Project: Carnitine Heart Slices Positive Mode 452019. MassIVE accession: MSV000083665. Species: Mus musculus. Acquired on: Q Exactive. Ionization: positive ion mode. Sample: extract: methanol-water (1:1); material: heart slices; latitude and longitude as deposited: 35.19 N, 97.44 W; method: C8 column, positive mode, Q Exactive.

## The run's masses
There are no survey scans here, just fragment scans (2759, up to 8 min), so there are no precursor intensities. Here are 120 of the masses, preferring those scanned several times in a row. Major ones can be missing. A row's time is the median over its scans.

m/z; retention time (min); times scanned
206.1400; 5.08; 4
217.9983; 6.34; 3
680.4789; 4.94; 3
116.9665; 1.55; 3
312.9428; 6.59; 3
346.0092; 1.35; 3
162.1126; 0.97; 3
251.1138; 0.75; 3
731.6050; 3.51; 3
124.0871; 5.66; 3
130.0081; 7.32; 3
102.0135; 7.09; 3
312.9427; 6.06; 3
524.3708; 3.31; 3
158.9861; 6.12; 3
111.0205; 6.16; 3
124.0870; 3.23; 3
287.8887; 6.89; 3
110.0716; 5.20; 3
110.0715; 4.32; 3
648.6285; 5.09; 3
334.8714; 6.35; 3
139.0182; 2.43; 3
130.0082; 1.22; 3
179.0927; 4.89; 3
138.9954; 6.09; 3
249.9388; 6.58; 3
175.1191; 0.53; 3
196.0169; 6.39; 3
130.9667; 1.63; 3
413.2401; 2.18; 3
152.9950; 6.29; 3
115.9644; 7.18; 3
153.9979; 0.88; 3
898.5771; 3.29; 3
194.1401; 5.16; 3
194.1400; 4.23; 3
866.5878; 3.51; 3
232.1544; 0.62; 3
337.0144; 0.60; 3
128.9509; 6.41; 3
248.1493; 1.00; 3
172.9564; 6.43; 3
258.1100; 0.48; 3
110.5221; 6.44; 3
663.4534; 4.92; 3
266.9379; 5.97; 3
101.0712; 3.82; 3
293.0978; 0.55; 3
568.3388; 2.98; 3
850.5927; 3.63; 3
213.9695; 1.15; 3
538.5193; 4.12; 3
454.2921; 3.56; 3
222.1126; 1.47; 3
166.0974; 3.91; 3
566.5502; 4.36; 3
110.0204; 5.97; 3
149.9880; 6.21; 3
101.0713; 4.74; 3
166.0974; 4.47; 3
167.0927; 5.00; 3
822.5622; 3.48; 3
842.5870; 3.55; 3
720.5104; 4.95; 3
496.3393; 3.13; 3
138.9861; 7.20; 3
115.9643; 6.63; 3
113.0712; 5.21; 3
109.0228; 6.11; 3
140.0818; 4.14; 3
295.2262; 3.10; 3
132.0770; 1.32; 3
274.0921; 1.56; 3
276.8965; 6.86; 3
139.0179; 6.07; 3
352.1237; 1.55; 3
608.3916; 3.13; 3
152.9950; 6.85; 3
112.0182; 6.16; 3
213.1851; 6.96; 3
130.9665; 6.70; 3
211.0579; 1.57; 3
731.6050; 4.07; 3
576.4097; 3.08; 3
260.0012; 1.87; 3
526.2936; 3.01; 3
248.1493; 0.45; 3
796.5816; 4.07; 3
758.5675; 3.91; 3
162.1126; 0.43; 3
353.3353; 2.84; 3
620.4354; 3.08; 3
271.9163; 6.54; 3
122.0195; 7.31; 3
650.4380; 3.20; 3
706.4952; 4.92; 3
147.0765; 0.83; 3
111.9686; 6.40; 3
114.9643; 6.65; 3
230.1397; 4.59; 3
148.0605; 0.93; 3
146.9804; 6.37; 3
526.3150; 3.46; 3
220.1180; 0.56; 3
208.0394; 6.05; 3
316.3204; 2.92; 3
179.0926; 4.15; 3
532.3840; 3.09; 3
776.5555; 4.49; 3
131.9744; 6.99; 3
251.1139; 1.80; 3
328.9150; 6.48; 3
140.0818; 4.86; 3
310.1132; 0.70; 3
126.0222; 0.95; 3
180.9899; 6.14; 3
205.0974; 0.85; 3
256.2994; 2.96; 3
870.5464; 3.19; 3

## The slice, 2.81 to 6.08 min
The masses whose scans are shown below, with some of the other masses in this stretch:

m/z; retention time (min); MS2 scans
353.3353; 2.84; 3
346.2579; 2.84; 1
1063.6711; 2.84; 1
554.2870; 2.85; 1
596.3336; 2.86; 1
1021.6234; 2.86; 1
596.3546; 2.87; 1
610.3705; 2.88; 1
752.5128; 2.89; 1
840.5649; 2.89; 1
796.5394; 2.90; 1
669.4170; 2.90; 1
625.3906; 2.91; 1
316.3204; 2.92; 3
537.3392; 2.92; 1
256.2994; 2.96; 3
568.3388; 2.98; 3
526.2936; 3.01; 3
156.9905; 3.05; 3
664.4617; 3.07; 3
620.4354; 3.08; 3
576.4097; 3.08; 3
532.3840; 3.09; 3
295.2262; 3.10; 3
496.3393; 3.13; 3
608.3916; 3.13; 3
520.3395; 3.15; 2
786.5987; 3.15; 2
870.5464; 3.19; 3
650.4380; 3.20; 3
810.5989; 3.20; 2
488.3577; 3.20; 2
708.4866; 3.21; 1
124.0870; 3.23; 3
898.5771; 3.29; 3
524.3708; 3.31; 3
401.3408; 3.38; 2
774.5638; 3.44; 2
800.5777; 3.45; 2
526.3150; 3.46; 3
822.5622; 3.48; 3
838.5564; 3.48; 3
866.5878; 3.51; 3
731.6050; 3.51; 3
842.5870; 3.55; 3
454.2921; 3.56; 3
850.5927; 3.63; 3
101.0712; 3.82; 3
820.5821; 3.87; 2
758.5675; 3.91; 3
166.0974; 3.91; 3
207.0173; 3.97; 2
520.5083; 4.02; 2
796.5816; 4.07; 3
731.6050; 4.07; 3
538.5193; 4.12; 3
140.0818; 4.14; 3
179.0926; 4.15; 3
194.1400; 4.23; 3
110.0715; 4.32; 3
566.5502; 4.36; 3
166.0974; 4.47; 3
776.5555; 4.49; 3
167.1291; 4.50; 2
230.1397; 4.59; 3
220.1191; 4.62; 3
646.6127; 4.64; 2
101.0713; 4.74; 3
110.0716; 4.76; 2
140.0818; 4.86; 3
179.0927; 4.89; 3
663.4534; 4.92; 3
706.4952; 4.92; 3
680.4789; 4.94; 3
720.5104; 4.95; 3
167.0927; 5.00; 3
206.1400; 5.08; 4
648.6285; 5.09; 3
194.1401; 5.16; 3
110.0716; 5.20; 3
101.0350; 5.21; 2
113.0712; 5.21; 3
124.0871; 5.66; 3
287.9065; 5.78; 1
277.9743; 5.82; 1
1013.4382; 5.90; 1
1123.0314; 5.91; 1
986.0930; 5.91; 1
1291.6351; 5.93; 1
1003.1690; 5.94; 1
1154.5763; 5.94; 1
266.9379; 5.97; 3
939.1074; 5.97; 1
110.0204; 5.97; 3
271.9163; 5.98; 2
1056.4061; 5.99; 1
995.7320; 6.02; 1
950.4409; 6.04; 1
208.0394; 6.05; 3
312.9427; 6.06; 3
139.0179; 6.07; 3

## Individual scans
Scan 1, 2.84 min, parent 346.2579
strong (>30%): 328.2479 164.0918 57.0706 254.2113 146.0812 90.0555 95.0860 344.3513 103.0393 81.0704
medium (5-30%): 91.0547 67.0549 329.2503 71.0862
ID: Tentatively 2,3-dihydroxypropyl 2-[dodecanoyl(methyl)amino]acetate, CCCCCCCCCCCC(=O)N(C)CC(=O)OCC(O)CO or a related isomer (C18H35NO5, [M+H]+).
Annotated peaks: 57.0706 C4H9+ | 67.0549 C5H7+ | 71.0862 C5H11+ | 81.0704 C6H9+ | 90.0555 C3H8NO2+ | 91.0547 C7H7+ | 95.0860 C7H11+ | 103.0393 C4H7O3+ | 146.0812 C6H12NO3+ | 164.0918 C6H14NO4+ | 254.2113 C15H28NO2+ | 328.2479 C18H34NO4+

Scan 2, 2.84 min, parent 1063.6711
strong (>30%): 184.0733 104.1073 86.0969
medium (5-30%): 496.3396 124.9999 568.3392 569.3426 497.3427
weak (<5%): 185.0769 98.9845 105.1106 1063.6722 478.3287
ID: Best ion formula, uncertain: C54H101N2O14P2+.
Annotated peaks: 86.0969 C5H12N+ | 104.1073 C5H14NO+ | 124.9999 C2H6O4P+ | 184.0733 C5H15NO4P+ | 1063.6722 precursor

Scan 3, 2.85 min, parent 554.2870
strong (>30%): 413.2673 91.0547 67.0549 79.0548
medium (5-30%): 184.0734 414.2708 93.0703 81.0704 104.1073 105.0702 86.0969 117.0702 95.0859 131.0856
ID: By mass alone: 131.0856 C10H11+, 117.0702 C9H9+, 105.0702 C8H9+, 104.1073 C5H14NO+, 95.0859 C7H11+, 93.0703 C7H9+, 91.0547 C7H7+, 86.0969 C5H12N+, 81.0704 C6H9+, 79.0548 C6H7+, 67.0549 C5H7+. Commonly read as 104.1073 (choline), 91.0547 (benzyl or tropylium), though other structures fit. Ranked ion formulas (unconfirmed): C28H45NO8P+, score 0.34. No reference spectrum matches.

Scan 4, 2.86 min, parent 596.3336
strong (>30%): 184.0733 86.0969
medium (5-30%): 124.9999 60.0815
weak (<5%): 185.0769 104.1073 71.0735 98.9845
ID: By mass alone: 86.0969 C5H12N+, 60.0815 C3H10N+. Formula: undetermined. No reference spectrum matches.

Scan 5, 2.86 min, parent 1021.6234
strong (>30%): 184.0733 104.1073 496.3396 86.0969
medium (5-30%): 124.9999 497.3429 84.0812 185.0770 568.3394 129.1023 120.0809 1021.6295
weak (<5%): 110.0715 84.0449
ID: By mass alone: 120.0809 C8H10N+, 104.1073 C5H14NO+, 86.0969 C5H12N+, 84.0812 C5H10N+. Commonly read as 104.1073 (choline), though other structures fit. Formula: undetermined. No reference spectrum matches.

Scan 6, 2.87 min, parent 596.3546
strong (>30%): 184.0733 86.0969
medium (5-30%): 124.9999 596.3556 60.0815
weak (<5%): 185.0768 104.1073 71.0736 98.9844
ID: Likely the lipid PC 20:1;O2 (C28H54NO10P, [M+H]+).
Annotated peaks: 60.0815 C3H10N+ | 86.0969 C5H12N+ | 124.9999 C2H6O4P+ | 184.0733 C5H15NO4P+ | 596.3556 precursor

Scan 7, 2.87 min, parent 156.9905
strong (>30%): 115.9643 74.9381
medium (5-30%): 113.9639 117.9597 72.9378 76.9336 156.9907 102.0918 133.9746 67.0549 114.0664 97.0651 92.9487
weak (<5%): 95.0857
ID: Likely inorganic or metal-containing ion. A better scan would help confirm this.

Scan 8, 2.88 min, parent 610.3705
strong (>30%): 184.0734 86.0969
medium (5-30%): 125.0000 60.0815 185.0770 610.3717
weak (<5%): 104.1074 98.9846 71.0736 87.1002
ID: Tentatively the lipid PC 21:1;O2 (C29H56NO10P, [M+H]+).
Annotated peaks: 60.0815 C3H10N+ | 86.0969 C5H12N+ | 104.1074 C5H14NO+ | 125.0000 C2H6O4P+ | 184.0734 C5H15NO4P+ | 610.3717 precursor

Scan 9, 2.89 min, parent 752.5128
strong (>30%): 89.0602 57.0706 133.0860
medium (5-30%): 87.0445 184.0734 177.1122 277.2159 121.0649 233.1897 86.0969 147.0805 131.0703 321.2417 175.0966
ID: Likely CC(C)(C)CC(C)(C)c1ccc(OCCOCCOCCOCCOCCOCCOCCOCCOCCOCCOCCOCCO)cc1 (C38H70O13, [M+NH4]+). Likely class: Benzene and substituted derivatives.
Chance of each structure for C38H70O13 [M+NH4]+: 73% CC(C)(C)CC(C)(C)c1ccc(OCCOCCOCCOCCOCCOCCOCCOCCOCCOCCOCCOCCO)cc1 | 4% CCCCCCCCc1ccc(OCCOCCOCCOCCOCCOCCOCCOCCOCCOCCOCCOCCO)cc1 | 23% not listed
Annotated peaks: 57.0706 C4H9+ | 87.0445 C4H7O2+ | 89.0602 C4H9O2+ | 121.0649 C8H9O+ | 131.0703 C6H11O3+ | 133.0860 C6H13O3+ | 147.0805 C10H11O+ | 175.0966 C8H15O4+ | 177.1122 C8H17O4+ | 233.1897 C16H25O+ | 277.2159 C18H29O2+ | 321.2417 C20H33O3+

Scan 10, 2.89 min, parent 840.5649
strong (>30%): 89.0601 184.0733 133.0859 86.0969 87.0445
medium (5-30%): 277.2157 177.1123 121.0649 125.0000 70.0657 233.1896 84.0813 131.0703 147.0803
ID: By mass alone: 89.0601 C4H9O2+, 87.0445 C4H7O2+, 86.0969 C5H12N+, 84.0813 C5H10N+, 70.0657 C4H8N+. Commonly read as 89.0601 (polyethylene glycol unit), 84.0813 (lysine or pipecolate immonium), 70.0657 (proline immonium), though other structures fit. Formula: undetermined. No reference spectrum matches.

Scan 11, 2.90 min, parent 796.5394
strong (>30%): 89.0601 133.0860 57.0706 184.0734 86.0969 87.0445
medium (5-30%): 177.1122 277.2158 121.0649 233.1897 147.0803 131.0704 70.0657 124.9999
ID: By mass alone: 89.0601 C4H9O2+, 87.0445 C4H7O2+, 86.0969 C5H12N+, 70.0657 C4H8N+, 57.0706 C4H9+. Commonly read as 89.0601 (polyethylene glycol unit), though other structures fit. Formula: undetermined. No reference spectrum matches.

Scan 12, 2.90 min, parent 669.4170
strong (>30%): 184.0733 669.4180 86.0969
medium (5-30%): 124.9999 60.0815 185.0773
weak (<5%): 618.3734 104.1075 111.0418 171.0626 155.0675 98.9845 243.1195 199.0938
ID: By mass alone: 86.0969 C5H12N+, 60.0815 C3H10N+. Formula: undetermined. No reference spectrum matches.

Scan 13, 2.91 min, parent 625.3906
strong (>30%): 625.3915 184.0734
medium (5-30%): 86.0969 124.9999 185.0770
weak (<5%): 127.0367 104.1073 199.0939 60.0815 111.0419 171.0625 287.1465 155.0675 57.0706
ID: Tentatively the lipid PC 22:1;O2 (C30H58NO10P, [M+H]+). What was isolated is the M+1 isotope of that ion.

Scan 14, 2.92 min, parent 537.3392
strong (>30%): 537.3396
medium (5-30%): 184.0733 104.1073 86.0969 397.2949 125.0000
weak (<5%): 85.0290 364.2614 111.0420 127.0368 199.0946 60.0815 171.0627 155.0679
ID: By mass alone: 104.1073 C5H14NO+, 86.0969 C5H12N+, 85.0290 C4H5O2+, 60.0815 C3H10N+. Commonly read as 104.1073 (choline), 85.0290 (the acylcarnitine marker), though other structures fit. Formula: undetermined. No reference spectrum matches.

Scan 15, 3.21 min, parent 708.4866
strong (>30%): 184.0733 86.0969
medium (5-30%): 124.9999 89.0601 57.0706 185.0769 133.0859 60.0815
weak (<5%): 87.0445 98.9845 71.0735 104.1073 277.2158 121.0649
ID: By mass alone: 89.0601 C4H9O2+, 86.0969 C5H12N+, 60.0815 C3H10N+, 57.0706 C4H9+. Formula: undetermined. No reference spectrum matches.

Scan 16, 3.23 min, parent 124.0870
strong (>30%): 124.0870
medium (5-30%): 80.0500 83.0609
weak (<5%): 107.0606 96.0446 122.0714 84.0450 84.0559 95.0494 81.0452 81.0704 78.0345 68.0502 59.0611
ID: The ion is C6H10N3+.
Annotated peaks: 59.0611 C2H7N2+ | 68.0502 C4H6N+ | 78.0345 C5H4N+ | 80.0500 C5H6N+ | 81.0452 C4H5N2+ | 83.0609 C4H7N2+ | 84.0559 C3H6N3+ | 107.0606 C6H7N2+ | 124.0870 precursor

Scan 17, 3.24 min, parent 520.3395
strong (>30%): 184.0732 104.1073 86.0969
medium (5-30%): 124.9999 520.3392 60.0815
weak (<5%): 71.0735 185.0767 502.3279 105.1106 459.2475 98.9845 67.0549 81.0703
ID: Level 3: LPC 18:2 | C26H50NO7P | [M+H]+.
Annotated peaks: 60.0815 C3H10N+ | 86.0969 C5H12N+ | 104.1073 C5H14NO+ | 124.9999 C2H6O4P+ | 184.0732 C5H15NO4P+ | 520.3392 precursor

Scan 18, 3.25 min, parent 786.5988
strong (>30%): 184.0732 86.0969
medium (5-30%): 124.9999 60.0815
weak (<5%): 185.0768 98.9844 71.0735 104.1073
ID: Fragments are those of a phosphatidylcholine. Mass fits PC 36:2, C44H84NO8P, as [M+H]+. Sum composition; the individual chains are not resolved.
Annotated peaks: 60.0815 C3H10N+ | 86.0969 C5H12N+ | 124.9999 C2H6O4P+ | 184.0732 C5H15NO4P+

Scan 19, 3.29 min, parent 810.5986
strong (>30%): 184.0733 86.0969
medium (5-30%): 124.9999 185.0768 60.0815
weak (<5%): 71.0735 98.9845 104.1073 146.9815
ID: Likely formula C46H84NO8P ([M+H]+, ion C46H85NO8P+). Likely class: Glycerophospholipids.
Annotated peaks: 60.0815 C3H10N+ | 86.0969 C5H12N+ | 124.9999 C2H6O4P+ | 184.0733 C5H15NO4P+

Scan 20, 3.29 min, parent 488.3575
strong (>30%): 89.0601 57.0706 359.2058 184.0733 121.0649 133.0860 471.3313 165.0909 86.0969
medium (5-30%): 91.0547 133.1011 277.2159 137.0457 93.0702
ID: Formula only (level 4): ion C26H50NO7+; adduct uncertain.
Annotated peaks: 57.0706 C4H9+ | 91.0547 C7H7+ | 93.0702 C7H9+ | 121.0649 C8H9O+ | 133.1011 C10H13+ | 137.0457 C4H9O5+ | 165.0909 C10H13O2+ | 359.2058 C18H31O7+ | 471.3313 C26H47O7+

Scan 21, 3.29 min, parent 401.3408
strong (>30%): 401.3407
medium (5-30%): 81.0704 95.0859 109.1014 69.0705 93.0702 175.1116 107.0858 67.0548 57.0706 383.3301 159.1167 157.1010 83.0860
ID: The ion is C27H45O2+. Likely class: Steroids and steroid derivatives.
Annotated peaks: 57.0706 C4H9+ | 67.0548 C5H7+ | 69.0705 C5H9+ | 81.0704 C6H9+ | 83.0860 C6H11+ | 93.0702 C7H9+ | 95.0859 C7H11+ | 107.0858 C8H11+ | 109.1014 C8H13+ | 157.1010 C12H13+ | 159.1167 C12H15+ | 175.1116 C12H15O+ | 383.3301 C27H43O+ | 401.3407 precursor

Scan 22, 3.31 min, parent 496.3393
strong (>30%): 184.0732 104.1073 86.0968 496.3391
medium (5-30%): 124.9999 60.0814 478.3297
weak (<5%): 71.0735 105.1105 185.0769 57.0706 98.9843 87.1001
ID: LPC 16:0, C24H50NO7P, [M+H]+; lysophosphatidylcholine by its class-specific fragments.
Annotated peaks: 60.0814 C3H10N+ | 86.0968 C5H12N+ | 104.1073 C5H14NO+ | 124.9999 C2H6O4P+ | 184.0732 C5H15NO4P+ | 478.3297 C24H49NO6P+ | 496.3391 precursor

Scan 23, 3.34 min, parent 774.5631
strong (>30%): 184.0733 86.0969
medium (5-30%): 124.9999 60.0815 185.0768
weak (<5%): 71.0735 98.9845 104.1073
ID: The ion is C42H81NO9P+. Likely class: Glycerophospholipids.
Annotated peaks: 60.0815 C3H10N+ | 86.0969 C5H12N+ | 124.9999 C2H6O4P+ | 184.0733 C5H15NO4P+

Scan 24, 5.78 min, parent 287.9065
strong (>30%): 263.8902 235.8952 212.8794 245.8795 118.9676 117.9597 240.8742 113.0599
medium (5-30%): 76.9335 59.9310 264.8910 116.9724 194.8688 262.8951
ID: Likely inorganic or metal-containing ion.

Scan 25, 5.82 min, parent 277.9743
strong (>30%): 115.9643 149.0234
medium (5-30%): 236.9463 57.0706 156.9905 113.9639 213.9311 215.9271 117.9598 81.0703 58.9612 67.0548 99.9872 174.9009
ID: By mass alone: 67.0548 C5H7+, 57.0706 C4H9+. Formula: undetermined. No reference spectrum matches.

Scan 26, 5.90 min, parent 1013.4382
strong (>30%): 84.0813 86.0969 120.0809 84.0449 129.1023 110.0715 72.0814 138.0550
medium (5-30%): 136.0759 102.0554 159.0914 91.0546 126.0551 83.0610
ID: By mass alone: 159.0914 C10H11N2+, 120.0809 C8H10N+, 110.0715 C5H8N3+, 102.0554 C4H8NO2+, 91.0546 C7H7+, 86.0969 C5H12N+, 84.0813 C5H10N+, 84.0449 C4H6NO+, 83.0610 C4H7N2+, 72.0814 C4H10N+. Commonly read as 120.0809 (phenylalanine immonium), 110.0715 (histidine immonium), 84.0813 (lysine or pipecolate immonium), though other structures fit. Formula: undetermined. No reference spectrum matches.

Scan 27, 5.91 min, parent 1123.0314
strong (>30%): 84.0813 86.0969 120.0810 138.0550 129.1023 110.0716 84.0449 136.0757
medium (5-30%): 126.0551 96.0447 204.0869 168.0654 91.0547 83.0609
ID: By mass alone: 120.0810 C8H10N+, 110.0716 C5H8N3+, 96.0447 C5H6NO+, 91.0547 C7H7+, 86.0969 C5H12N+, 84.0813 C5H10N+, 84.0449 C4H6NO+, 83.0609 C4H7N2+. Commonly read as 120.0810 (phenylalanine immonium), 110.0716 (histidine immonium), 84.0813 (lysine or pipecolate immonium), though other structures fit. Formula: undetermined. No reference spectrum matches.

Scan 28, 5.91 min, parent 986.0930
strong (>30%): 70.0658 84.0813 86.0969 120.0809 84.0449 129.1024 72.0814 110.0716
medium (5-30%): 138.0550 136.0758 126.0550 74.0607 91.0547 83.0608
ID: By mass alone: 120.0809 C8H10N+, 110.0716 C5H8N3+, 91.0547 C7H7+, 86.0969 C5H12N+, 84.0813 C5H10N+, 84.0449 C4H6NO+, 83.0608 C4H7N2+, 74.0607 C3H8NO+, 72.0814 C4H10N+, 70.0658 C4H8N+. Commonly read as 120.0809 (phenylalanine immonium), 110.0716 (histidine immonium), 84.0813 (lysine or pipecolate immonium), though other structures fit. Formula: undetermined. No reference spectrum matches.

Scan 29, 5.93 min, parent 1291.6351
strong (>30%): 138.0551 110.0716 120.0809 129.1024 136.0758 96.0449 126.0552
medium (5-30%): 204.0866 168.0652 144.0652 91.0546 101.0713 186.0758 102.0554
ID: By mass alone: 144.0652 C6H10NO3+, 120.0809 C8H10N+, 110.0716 C5H8N3+, 102.0554 C4H8NO2+, 101.0713 C4H9N2O+, 96.0449 C5H6NO+, 91.0546 C7H7+. Commonly read as 120.0809 (phenylalanine immonium), 110.0716 (histidine immonium), 91.0546 (benzyl or tropylium), though other structures fit. Formula: undetermined. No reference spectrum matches.

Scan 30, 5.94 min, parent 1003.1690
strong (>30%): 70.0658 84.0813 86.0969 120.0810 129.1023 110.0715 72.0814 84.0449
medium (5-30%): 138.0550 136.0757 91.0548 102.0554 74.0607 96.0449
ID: By mass alone: 120.0810 C8H10N+, 110.0715 C5H8N3+, 102.0554 C4H8NO2+, 96.0449 C5H6NO+, 91.0548 C7H7+, 86.0969 C5H12N+, 84.0813 C5H10N+, 84.0449 C4H6NO+, 74.0607 C3H8NO+, 72.0814 C4H10N+, 70.0658 C4H8N+. Commonly read as 120.0810 (phenylalanine immonium), 110.0715 (histidine immonium), 84.0813 (lysine or pipecolate immonium), though other structures fit. Formula: undetermined. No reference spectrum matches.

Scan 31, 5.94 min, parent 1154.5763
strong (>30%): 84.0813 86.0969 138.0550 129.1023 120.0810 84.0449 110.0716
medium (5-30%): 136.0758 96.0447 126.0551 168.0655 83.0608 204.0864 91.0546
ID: By mass alone: 120.0810 C8H10N+, 110.0716 C5H8N3+, 96.0447 C5H6NO+, 91.0546 C7H7+, 86.0969 C5H12N+, 84.0813 C5H10N+, 84.0449 C4H6NO+, 83.0608 C4H7N2+. Commonly read as 120.0810 (phenylalanine immonium), 110.0716 (histidine immonium), 86.0969 (leucine or isoleucine immonium), though other structures fit. Formula: undetermined. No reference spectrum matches.

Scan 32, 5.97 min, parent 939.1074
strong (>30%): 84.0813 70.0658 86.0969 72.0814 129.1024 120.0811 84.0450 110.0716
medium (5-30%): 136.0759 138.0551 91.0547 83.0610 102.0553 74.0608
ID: By mass alone: 120.0811 C8H10N+, 110.0716 C5H8N3+, 102.0553 C4H8NO2+, 91.0547 C7H7+, 86.0969 C5H12N+, 84.0813 C5H10N+, 84.0450 C4H6NO+, 83.0610 C4H7N2+, 74.0608 C3H8NO+, 72.0814 C4H10N+, 70.0658 C4H8N+. Commonly read as 120.0811 (phenylalanine immonium), 110.0716 (histidine immonium), 84.0813 (lysine or pipecolate immonium), though other structures fit. Formula: undetermined. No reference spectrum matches.

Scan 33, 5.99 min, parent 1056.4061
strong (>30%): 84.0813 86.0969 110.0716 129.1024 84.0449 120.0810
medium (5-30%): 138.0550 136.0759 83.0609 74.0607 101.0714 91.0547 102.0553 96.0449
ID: By mass alone: 120.0810 C8H10N+, 110.0716 C5H8N3+, 102.0553 C4H8NO2+, 101.0714 C4H9N2O+, 96.0449 C5H6NO+, 91.0547 C7H7+, 86.0969 C5H12N+, 84.0813 C5H10N+, 84.0449 C4H6NO+, 83.0609 C4H7N2+, 74.0607 C3H8NO+. Commonly read as 120.0810 (phenylalanine immonium), 110.0716 (histidine immonium), 86.0969 (leucine or isoleucine immonium), though other structures fit. Formula: undetermined. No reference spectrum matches.

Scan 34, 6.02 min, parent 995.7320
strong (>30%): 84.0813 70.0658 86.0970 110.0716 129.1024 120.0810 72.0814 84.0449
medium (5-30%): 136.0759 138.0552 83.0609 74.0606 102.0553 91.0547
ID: By mass alone: 120.0810 C8H10N+, 110.0716 C5H8N3+, 102.0553 C4H8NO2+, 91.0547 C7H7+, 86.0970 C5H12N+, 84.0813 C5H10N+, 84.0449 C4H6NO+, 83.0609 C4H7N2+, 74.0606 C3H8NO+, 72.0814 C4H10N+, 70.0658 C4H8N+. Commonly read as 120.0810 (phenylalanine immonium), 110.0716 (histidine immonium), 86.0970 (leucine or isoleucine immonium), though other structures fit. Formula: undetermined. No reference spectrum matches.

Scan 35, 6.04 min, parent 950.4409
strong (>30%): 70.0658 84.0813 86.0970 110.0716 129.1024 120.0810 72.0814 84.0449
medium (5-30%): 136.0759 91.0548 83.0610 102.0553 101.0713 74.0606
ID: By mass alone: 120.0810 C8H10N+, 110.0716 C5H8N3+, 102.0553 C4H8NO2+, 101.0713 C4H9N2O+, 91.0548 C7H7+, 86.0970 C5H12N+, 84.0813 C5H10N+, 84.0449 C4H6NO+, 83.0610 C4H7N2+, 74.0606 C3H8NO+, 72.0814 C4H10N+, 70.0658 C4H8N+. Commonly read as 120.0810 (phenylalanine immonium), 110.0716 (histidine immonium), 86.0970 (leucine or isoleucine immonium), though other structures fit. Formula: undetermined. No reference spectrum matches.

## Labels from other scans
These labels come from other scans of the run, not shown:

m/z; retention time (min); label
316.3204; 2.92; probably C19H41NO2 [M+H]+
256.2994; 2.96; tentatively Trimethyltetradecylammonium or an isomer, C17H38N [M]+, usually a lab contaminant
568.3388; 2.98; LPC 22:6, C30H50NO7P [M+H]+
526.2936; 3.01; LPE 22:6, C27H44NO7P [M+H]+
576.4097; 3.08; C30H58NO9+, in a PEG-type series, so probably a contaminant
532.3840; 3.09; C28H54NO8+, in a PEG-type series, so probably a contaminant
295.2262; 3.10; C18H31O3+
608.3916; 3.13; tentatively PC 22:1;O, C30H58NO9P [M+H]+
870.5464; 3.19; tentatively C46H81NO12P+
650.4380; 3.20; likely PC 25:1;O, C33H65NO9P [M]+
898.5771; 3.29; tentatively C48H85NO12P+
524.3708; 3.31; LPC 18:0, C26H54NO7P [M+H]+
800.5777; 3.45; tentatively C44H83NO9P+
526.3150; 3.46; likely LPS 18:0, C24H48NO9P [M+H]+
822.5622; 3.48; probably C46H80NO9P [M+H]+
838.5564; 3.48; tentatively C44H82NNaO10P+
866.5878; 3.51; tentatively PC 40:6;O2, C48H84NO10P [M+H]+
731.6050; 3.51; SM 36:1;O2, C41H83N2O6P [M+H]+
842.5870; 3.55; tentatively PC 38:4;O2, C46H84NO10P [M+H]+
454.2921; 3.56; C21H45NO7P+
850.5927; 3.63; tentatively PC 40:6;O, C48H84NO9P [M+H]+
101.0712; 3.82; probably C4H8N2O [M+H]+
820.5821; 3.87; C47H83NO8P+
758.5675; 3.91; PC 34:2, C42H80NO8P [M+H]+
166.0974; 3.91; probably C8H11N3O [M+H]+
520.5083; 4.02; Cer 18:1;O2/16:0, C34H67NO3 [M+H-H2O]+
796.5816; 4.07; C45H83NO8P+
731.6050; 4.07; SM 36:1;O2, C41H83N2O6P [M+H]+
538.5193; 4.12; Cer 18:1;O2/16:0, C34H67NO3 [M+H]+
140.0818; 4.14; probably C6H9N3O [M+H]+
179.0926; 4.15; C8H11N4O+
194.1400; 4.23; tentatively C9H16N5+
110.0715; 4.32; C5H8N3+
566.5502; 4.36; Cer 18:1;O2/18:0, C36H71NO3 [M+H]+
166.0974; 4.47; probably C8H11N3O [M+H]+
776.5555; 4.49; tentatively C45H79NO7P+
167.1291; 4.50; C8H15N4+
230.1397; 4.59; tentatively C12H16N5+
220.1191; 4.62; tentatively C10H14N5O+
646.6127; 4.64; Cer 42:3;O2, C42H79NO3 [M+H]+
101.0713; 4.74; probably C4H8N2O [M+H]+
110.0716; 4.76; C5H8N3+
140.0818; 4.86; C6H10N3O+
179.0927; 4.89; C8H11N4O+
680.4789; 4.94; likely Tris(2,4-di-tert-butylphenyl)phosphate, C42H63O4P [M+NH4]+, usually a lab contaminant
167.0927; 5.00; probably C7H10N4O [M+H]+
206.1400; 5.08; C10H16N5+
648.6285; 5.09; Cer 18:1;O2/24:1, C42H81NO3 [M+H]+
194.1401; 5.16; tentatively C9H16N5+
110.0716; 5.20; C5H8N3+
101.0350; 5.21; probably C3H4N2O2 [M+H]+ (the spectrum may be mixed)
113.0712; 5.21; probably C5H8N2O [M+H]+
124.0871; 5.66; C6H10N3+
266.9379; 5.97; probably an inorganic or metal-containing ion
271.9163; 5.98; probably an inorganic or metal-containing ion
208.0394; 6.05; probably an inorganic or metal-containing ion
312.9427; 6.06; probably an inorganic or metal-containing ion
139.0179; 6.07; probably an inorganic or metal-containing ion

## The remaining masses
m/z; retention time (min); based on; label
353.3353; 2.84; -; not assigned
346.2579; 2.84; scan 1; tentatively 2,3-dihydroxypropyl 2-[dodecanoyl(methyl)amino]acetate or an isomer, C18H35NO5 [M+H]+
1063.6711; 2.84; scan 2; tentatively C54H101N2O14P2+
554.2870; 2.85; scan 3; not assigned
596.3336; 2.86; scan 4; not assigned
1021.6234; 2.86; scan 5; not assigned
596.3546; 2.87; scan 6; likely PC 20:1;O2, C28H54NO10P [M+H]+
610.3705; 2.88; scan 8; tentatively PC 21:1;O2, C29H56NO10P [M+H]+
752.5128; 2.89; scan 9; likely CC(C)(C)CC(C)(C)c1ccc(OCCOCCOCCOCCOCCOCCOCCOCCOCCOCCOCCOCCO)cc1, C38H70O13 [M+NH4]+, usually a lab contaminant
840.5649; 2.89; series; likely an ethoxylated polymer, one of a series 44.026 Da apart in neutral mass
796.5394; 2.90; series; likely an ethoxylated polymer, one of a series 44.026 Da apart in neutral mass
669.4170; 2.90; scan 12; not assigned
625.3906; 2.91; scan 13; perhaps an isotope peak of C30H59NO10P+
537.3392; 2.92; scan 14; not assigned
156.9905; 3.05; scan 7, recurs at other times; probably an inorganic or metal-containing ion (perhaps background, or a peak's tail)
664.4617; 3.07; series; likely an ethoxylated polymer, one of a series 44.026 Da apart in neutral mass
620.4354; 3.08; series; likely an ethoxylated polymer, one of a series 44.026 Da apart in neutral mass
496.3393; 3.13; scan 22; LPC 16:0, C24H50NO7P [M+H]+
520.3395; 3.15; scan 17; LPC 18:2, C26H50NO7P [M+H]+
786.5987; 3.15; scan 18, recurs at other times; PC 36:2, C44H84NO8P [M+H]+ (perhaps background, or a peak's tail)
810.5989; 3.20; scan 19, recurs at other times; probably C46H84NO8P [M+H]+ (perhaps background, or a peak's tail)
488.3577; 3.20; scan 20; C26H50NO7+, in a PEG-type series, so probably a contaminant
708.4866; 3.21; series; likely an ethoxylated polymer, one of a series 44.026 Da apart in neutral mass
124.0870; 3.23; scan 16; C6H10N3+
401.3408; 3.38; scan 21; C27H45O2+
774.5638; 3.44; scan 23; C42H81NO9P+
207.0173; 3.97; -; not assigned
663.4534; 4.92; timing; probably [M+H]+ of the molecule that gives 680.4789 (likely Tris(2,4-di-tert-butylphenyl)phosphate), usually a lab contaminant
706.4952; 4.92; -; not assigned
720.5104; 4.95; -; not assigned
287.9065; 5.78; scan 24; probably an inorganic or metal-containing ion
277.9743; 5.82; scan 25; not assigned
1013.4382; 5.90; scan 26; not assigned
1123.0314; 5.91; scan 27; not assigned
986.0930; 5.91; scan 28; not assigned
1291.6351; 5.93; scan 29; not assigned
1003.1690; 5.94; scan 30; not assigned
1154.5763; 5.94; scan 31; not assigned
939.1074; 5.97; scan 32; not assigned
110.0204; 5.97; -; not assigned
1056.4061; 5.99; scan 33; not assigned
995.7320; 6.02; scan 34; not assigned
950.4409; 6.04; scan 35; not assigned

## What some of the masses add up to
- At 4.94 min, 2 masses probably come from one molecule, likely Tris(2,4-di-tert-butylphenyl)phosphate (C42H63O4P), usually a lab contaminant: 680.4789 [M+NH4]+ and 663.4534 [M+H]+.